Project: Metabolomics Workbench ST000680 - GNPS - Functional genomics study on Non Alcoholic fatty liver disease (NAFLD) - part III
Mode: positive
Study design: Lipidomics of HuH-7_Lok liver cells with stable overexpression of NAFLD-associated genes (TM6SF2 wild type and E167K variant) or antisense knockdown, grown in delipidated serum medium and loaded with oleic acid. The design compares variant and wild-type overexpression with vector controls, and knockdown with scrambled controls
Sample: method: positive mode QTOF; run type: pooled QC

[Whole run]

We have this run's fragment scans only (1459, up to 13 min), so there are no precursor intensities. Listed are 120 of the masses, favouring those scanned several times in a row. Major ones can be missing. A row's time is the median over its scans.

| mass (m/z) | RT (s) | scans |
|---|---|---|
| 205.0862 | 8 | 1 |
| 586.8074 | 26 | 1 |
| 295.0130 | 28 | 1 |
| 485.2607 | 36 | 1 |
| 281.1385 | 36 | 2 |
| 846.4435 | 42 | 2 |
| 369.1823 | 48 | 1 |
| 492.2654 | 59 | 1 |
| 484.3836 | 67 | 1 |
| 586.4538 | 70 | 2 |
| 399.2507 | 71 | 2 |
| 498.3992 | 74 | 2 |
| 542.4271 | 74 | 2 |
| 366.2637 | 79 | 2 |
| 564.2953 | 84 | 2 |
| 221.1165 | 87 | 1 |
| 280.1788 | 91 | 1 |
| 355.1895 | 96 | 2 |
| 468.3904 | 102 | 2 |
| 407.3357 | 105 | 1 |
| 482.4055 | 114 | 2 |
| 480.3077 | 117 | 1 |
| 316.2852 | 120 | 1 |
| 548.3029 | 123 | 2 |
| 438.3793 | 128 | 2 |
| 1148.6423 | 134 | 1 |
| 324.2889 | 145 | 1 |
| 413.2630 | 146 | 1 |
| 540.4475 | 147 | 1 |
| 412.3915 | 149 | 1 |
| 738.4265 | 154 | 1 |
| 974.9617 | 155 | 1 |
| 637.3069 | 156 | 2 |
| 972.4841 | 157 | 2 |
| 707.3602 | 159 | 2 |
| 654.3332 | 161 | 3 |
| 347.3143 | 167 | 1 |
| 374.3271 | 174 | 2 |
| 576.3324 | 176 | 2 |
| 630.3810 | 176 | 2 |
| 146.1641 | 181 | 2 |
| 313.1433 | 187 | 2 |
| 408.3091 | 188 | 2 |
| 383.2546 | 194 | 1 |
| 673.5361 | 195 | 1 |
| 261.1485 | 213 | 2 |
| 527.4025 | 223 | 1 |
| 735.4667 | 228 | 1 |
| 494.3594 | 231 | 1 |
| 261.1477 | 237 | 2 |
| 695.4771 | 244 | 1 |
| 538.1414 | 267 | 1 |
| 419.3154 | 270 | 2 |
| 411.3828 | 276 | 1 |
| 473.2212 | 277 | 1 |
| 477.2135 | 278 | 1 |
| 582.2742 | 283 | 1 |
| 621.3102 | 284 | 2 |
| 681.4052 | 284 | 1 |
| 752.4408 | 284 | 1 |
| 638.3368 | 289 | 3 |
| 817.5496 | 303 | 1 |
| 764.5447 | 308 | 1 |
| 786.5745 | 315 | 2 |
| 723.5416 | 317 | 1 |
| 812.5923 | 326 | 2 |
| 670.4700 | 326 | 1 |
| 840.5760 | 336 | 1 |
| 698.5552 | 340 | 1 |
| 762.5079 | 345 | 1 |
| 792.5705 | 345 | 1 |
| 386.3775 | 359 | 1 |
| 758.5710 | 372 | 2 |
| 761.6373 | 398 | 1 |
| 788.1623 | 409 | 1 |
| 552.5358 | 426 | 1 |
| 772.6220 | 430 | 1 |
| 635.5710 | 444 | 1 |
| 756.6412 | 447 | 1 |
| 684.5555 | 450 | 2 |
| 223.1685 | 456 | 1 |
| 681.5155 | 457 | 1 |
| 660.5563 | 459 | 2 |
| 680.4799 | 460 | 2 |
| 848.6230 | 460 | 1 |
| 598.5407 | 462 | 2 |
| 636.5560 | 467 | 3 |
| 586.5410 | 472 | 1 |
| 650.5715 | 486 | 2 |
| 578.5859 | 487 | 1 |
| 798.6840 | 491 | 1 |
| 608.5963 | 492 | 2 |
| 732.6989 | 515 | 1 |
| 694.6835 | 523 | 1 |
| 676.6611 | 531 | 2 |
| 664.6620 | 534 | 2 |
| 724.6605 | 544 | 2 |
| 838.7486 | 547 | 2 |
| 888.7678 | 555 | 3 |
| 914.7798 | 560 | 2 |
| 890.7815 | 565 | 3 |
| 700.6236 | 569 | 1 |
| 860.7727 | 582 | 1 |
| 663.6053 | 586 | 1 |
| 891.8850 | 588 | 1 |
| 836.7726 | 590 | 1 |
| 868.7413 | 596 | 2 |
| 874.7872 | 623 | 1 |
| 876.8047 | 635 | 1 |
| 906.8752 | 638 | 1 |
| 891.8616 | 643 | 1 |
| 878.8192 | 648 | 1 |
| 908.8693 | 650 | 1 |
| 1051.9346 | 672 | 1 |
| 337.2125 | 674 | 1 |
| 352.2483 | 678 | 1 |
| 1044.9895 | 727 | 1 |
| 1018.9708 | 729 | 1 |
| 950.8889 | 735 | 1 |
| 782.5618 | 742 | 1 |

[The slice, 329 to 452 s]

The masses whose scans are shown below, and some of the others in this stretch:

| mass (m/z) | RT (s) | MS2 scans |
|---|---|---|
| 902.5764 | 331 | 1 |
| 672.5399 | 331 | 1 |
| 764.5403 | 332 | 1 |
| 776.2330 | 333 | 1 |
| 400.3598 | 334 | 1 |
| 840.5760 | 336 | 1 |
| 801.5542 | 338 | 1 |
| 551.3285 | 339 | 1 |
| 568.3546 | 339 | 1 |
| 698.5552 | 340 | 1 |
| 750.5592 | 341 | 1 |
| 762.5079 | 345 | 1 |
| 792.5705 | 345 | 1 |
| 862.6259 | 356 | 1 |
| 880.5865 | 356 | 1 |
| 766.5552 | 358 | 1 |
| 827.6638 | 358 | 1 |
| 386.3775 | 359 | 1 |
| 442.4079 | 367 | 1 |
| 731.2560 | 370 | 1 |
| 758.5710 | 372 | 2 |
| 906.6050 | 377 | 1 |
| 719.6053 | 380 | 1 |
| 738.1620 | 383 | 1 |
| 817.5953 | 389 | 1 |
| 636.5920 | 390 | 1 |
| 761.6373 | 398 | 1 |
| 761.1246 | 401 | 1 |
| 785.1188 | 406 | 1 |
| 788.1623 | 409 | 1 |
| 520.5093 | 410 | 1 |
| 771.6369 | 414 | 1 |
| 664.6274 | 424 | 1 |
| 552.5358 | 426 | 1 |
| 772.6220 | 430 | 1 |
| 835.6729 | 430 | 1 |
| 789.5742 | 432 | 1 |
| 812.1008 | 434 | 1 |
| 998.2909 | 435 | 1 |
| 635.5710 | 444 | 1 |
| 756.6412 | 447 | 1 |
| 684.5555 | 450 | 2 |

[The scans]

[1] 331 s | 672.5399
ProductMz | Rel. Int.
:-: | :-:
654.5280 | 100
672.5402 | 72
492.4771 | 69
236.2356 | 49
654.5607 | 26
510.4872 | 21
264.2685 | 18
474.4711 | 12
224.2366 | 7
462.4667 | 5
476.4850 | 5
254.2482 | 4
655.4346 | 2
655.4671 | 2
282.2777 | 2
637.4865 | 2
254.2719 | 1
Probably HexCer 32:1;O2, C38H73NO8, as [M+H]+. (p = 0.76).
Assigned peaks: m/z 224.2366 C15H30N+; m/z 254.2482 C16H32NO+; m/z 264.2685 C18H34N+; m/z 462.4667 C31H60NO+; m/z 476.4850 C32H62NO+; m/z 492.4771 C32H62NO2+; m/z 510.4872 C32H64NO3+; m/z 654.5280 C38H72NO7+ loss of H2O; m/z 672.5402 precursor

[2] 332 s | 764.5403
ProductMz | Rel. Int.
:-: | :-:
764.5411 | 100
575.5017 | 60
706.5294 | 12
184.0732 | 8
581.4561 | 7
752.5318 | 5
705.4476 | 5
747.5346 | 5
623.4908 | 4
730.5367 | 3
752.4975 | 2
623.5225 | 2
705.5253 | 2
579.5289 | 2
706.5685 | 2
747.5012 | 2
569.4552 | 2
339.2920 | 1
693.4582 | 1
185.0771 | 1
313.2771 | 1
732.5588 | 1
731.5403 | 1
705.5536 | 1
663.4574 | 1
[M+NH4]+ of PG 34:2, C40H75O10P (rule-based lipid annotation).
Assigned peaks: m/z 575.5017 C37H67O4+; m/z 623.4908 C37H67O7+; m/z 764.5411 precursor

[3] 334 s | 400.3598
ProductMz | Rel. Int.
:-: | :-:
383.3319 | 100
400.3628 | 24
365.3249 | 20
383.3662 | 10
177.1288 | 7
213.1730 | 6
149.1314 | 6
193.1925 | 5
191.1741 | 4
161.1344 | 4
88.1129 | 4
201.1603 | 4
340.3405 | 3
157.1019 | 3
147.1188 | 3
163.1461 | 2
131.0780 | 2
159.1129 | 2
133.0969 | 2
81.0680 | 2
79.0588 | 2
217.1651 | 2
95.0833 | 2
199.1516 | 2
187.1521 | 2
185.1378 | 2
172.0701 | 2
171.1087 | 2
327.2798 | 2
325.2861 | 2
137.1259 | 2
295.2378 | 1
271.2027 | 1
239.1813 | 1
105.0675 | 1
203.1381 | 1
Mass differences fit NH3 to 383.3319. Tentative formulas, best first: C27H46NO+, score 0.74. If right, neutral C27H45NO, [M+H]+. If C27H46NO+: peaks explained: 383.3319 C27H43O+, 177.1288 C12H17O+, 88.1129 C5H14N+. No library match.

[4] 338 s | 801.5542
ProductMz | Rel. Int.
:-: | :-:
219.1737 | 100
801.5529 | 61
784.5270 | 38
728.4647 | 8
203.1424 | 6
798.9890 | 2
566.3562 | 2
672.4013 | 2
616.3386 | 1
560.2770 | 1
Tentatively Irganox 3114, CC(C)(C)c1cc(Cn2c(=O)n(Cc3cc(C(C)(C)C)c(O)c(C(C)(C)C)c3)c(=O)n(Cc3cc(C(C)(C)C)c(O)c(C(C)(C)C)c3)c2=O)cc(C(C)(C)C)c1O (C48H69N3O6, [M+NH4]+). (p = 0.66). Likely class: Benzene and substituted derivatives.
Candidates for C48H69N3O6 [M+NH4]+, with the chance of each: Irganox 3114, CC(C)(C)c1cc(Cn2c(=O)n(Cc3cc(C(C)(C)C)c(O)c(C(C)(C)C)c3)c(=O)n(Cc3cc(C(C)(C)C)c(O)c(C(C)(C)C)c3)c2=O)cc(C(C)(C)C)c1O (0.66); none of these (0.34)
Assigned peaks: m/z 203.1424 C14H19O+; m/z 219.1737 C15H23O+; m/z 728.4647 C44H62N3O6+ loss of C4H11N; m/z 784.5270 C48H70N3O6+ loss of NH3; m/z 801.5529 precursor

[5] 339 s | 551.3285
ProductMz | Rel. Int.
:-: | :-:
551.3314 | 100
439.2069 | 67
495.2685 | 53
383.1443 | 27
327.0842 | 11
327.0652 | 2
Tentative composition C34H48O4P+. Another ion of the same compound would help confirm this.

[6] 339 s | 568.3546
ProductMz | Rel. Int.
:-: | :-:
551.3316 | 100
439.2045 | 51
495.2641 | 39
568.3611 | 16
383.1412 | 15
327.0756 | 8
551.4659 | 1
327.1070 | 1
Ion C34H51NO4P+, likely [M+NH4]+ of C34H47O4P; structure open. (p = 0.90).
Candidates for C34H47O4P [M+NH4]+, with the chance of each: bis(2,4-ditert-butylphenyl) phenyl phosphate, CC(C)(C)c1ccc(OP(=O)(Oc2ccccc2)Oc2ccc(C(C)(C)C)cc2C(C)(C)C)c(C(C)(C)C)c1 (0.22); CC(C)(C)c1ccc(OP(=O)(Oc2ccc(C(C)(C)C)cc2)Oc2ccc(C(C)(C)C)cc2C(C)(C)C)cc1 (in silico) (0.12); none of these (0.66)
Assigned peaks: m/z 383.1412 C22H24O4P+; m/z 439.2045 C26H32O4P+; m/z 495.2641 C30H40O4P+ loss of C4H11N; m/z 551.3316 C34H48O4P+ loss of NH3; m/z 568.3611 precursor

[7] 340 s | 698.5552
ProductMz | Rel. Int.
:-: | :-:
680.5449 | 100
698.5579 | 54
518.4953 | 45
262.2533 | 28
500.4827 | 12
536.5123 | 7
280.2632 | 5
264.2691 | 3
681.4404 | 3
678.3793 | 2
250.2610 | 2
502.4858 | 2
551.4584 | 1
Tentatively the lipid HexCer 34:2;O2 (C40H75NO8, [M+H]+). (p = 0.52).
Assigned peaks: m/z 262.2533 C18H32N+; m/z 280.2632 C18H34NO+; m/z 500.4827 C34H62NO+; m/z 518.4953 C34H64NO2+; m/z 680.5449 C40H74NO7+ loss of H2O; m/z 698.5579 precursor

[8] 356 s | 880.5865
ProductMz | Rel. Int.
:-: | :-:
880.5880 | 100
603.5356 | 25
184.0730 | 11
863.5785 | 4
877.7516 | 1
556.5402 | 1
Tentative composition C45H87NO13P+. (p = 0.86).
Assigned peaks: m/z 184.0730 C5H15NO4P+; m/z 603.5356 C39H71O4+; m/z 880.5880 precursor

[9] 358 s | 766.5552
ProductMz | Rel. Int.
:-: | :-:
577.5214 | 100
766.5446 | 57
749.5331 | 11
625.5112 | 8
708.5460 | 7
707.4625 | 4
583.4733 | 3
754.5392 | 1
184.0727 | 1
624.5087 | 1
Tentative composition C40H81NO10P+.
Assigned peaks: m/z 577.5214 C37H69O4+; m/z 749.5331 C40H78O10P+ loss of NH3

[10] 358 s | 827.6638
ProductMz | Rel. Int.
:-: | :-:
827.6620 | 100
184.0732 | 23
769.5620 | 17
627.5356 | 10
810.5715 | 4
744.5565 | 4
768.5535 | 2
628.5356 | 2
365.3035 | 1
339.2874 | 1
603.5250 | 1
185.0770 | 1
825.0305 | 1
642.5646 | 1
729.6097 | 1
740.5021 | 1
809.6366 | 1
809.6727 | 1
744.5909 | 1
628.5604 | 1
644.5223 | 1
Tentative composition C47H92N2O7P+.
Assigned peaks: m/z 184.0732 C5H15NO4P+; m/z 339.2874 C21H39O3+; m/z 827.6620 precursor

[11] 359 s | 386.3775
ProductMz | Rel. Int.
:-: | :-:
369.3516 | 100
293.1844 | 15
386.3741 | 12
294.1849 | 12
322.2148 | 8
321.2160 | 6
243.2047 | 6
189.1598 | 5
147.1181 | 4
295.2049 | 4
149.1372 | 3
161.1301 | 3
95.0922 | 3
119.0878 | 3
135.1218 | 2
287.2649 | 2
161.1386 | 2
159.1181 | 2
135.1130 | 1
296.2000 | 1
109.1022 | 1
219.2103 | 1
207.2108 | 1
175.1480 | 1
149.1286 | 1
Mass differences fit NH3 to 369.3516. Tentative formulas, best first: C27H48N+, score 0.60. If right, neutral C27H47N, [M+H]+. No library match.

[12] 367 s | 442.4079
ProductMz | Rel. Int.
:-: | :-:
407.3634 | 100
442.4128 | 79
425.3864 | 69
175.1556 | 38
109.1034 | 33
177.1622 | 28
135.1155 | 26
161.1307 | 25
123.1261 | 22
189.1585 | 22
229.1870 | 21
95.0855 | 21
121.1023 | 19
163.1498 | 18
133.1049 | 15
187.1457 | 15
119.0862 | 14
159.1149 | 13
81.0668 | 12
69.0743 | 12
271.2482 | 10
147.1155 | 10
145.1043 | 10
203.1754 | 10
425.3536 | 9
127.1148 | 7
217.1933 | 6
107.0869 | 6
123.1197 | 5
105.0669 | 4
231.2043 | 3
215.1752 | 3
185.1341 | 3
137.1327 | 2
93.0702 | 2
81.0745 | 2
Small ions: 121.1023 C9H13+, 119.0862 C9H11+, 95.0855 C7H11+. No confident formula. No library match.

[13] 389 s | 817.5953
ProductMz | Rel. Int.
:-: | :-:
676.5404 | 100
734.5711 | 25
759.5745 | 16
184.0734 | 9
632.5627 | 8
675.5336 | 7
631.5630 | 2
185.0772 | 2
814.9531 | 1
Tentative composition C48H83NO7P+. The selected precursor is its M+1 isotope peak. (p = 0.52)

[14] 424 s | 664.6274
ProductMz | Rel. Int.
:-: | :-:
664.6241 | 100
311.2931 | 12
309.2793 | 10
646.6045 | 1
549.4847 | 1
Ion C42H82NO4+, likely [M]+ of C42H82NO4; structure open. (p = 0.85).
Candidates for C42H82NO4 [M]+, with the chance of each: CCCCCCCCC=CCCCCCCCC(=O)OCC[N+](C)(C)CCOC(=O)CCCCCCCCCCCCCCCCC (in silico) (0.14); none of these (0.86)
Assigned peaks: m/z 309.2793 C20H37O2+; m/z 311.2931 C20H39O2+; m/z 549.4847 C35H65O4+; m/z 664.6241 precursor

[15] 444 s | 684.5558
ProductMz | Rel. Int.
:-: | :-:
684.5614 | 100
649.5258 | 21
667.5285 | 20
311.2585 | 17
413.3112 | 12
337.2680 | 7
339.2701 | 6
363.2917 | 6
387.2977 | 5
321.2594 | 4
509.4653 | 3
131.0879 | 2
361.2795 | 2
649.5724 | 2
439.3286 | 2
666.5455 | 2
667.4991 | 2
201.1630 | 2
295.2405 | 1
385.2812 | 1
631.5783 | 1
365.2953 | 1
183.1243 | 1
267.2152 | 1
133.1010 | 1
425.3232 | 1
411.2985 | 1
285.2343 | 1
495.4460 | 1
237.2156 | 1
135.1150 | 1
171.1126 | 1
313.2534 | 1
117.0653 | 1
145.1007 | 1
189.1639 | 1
Ion formula C43H74NO5+; adduct and structure open. (p = 0.98). Likely class: Glycerolipids.
Assigned peaks: m/z 133.1010 C10H13+; m/z 145.1007 C11H13+; m/z 189.1639 C14H21+; m/z 201.1630 C15H21+; m/z 295.2405 C22H31+; m/z 311.2585 C19H35O3+; m/z 313.2534 C22H33O+; m/z 321.2594 C24H33+; m/z 339.2701 C24H35O+; m/z 363.2917 C23H39O3+; m/z 666.5455 C43H72NO4+ loss of H2O; m/z 667.5285 C43H71O5+ loss of NH3; m/z 684.5614 precursor

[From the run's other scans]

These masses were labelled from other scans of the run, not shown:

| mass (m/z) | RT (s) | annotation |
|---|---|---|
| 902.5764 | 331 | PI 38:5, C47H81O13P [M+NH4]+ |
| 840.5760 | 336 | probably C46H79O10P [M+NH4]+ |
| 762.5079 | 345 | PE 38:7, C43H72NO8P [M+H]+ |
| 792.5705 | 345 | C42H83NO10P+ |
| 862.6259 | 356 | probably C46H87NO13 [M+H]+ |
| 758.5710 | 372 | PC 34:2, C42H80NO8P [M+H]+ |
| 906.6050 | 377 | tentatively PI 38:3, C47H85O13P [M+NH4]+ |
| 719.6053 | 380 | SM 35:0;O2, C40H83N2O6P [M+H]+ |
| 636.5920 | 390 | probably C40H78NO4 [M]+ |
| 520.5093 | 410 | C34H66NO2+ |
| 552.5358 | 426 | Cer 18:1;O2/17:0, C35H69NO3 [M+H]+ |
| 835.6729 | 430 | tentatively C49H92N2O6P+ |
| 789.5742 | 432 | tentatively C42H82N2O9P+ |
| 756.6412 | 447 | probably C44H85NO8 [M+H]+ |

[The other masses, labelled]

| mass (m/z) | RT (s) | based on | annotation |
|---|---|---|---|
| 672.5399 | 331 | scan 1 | likely HexCer 32:1;O2, C38H73NO8 [M+H]+ |
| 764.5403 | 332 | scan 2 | PG 34:2 or its isomer BMP, C40H75O10P [M+NH4]+ |
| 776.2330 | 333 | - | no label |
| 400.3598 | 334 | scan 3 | no label |
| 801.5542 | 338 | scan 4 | tentatively Irganox 3114, C48H69N3O6 [M+NH4]+, usually a lab contaminant |
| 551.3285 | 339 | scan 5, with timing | probably [M+H]+ of the molecule that gives 568.3546 (C34H47O4P) |
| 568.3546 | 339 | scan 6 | probably C34H47O4P [M+NH4]+ |
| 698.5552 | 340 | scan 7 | tentatively HexCer 34:2;O2, C40H75NO8 [M+H]+ |
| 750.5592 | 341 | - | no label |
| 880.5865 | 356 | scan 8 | tentatively C45H87NO13P+ |
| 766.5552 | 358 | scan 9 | tentatively C40H81NO10P+ |
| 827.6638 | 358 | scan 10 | tentatively C47H92N2O7P+ |
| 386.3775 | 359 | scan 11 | no label |
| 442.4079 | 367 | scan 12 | no label |
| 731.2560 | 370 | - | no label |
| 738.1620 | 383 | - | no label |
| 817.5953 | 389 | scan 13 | perhaps an isotope peak of C48H83NO7P+ |
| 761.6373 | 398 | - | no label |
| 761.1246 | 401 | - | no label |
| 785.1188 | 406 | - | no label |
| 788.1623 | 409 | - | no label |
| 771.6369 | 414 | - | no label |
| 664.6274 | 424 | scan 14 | probably C42H82NO4 [M]+ |
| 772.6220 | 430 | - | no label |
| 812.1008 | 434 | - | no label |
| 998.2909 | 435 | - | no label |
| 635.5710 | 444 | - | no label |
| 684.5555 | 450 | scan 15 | C43H74NO5+ |

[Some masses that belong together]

- At 339 s, 2 masses probably come from one molecule, C34H47O4P: 568.3546 [M+NH4]+ and 551.3285 [M+H]+.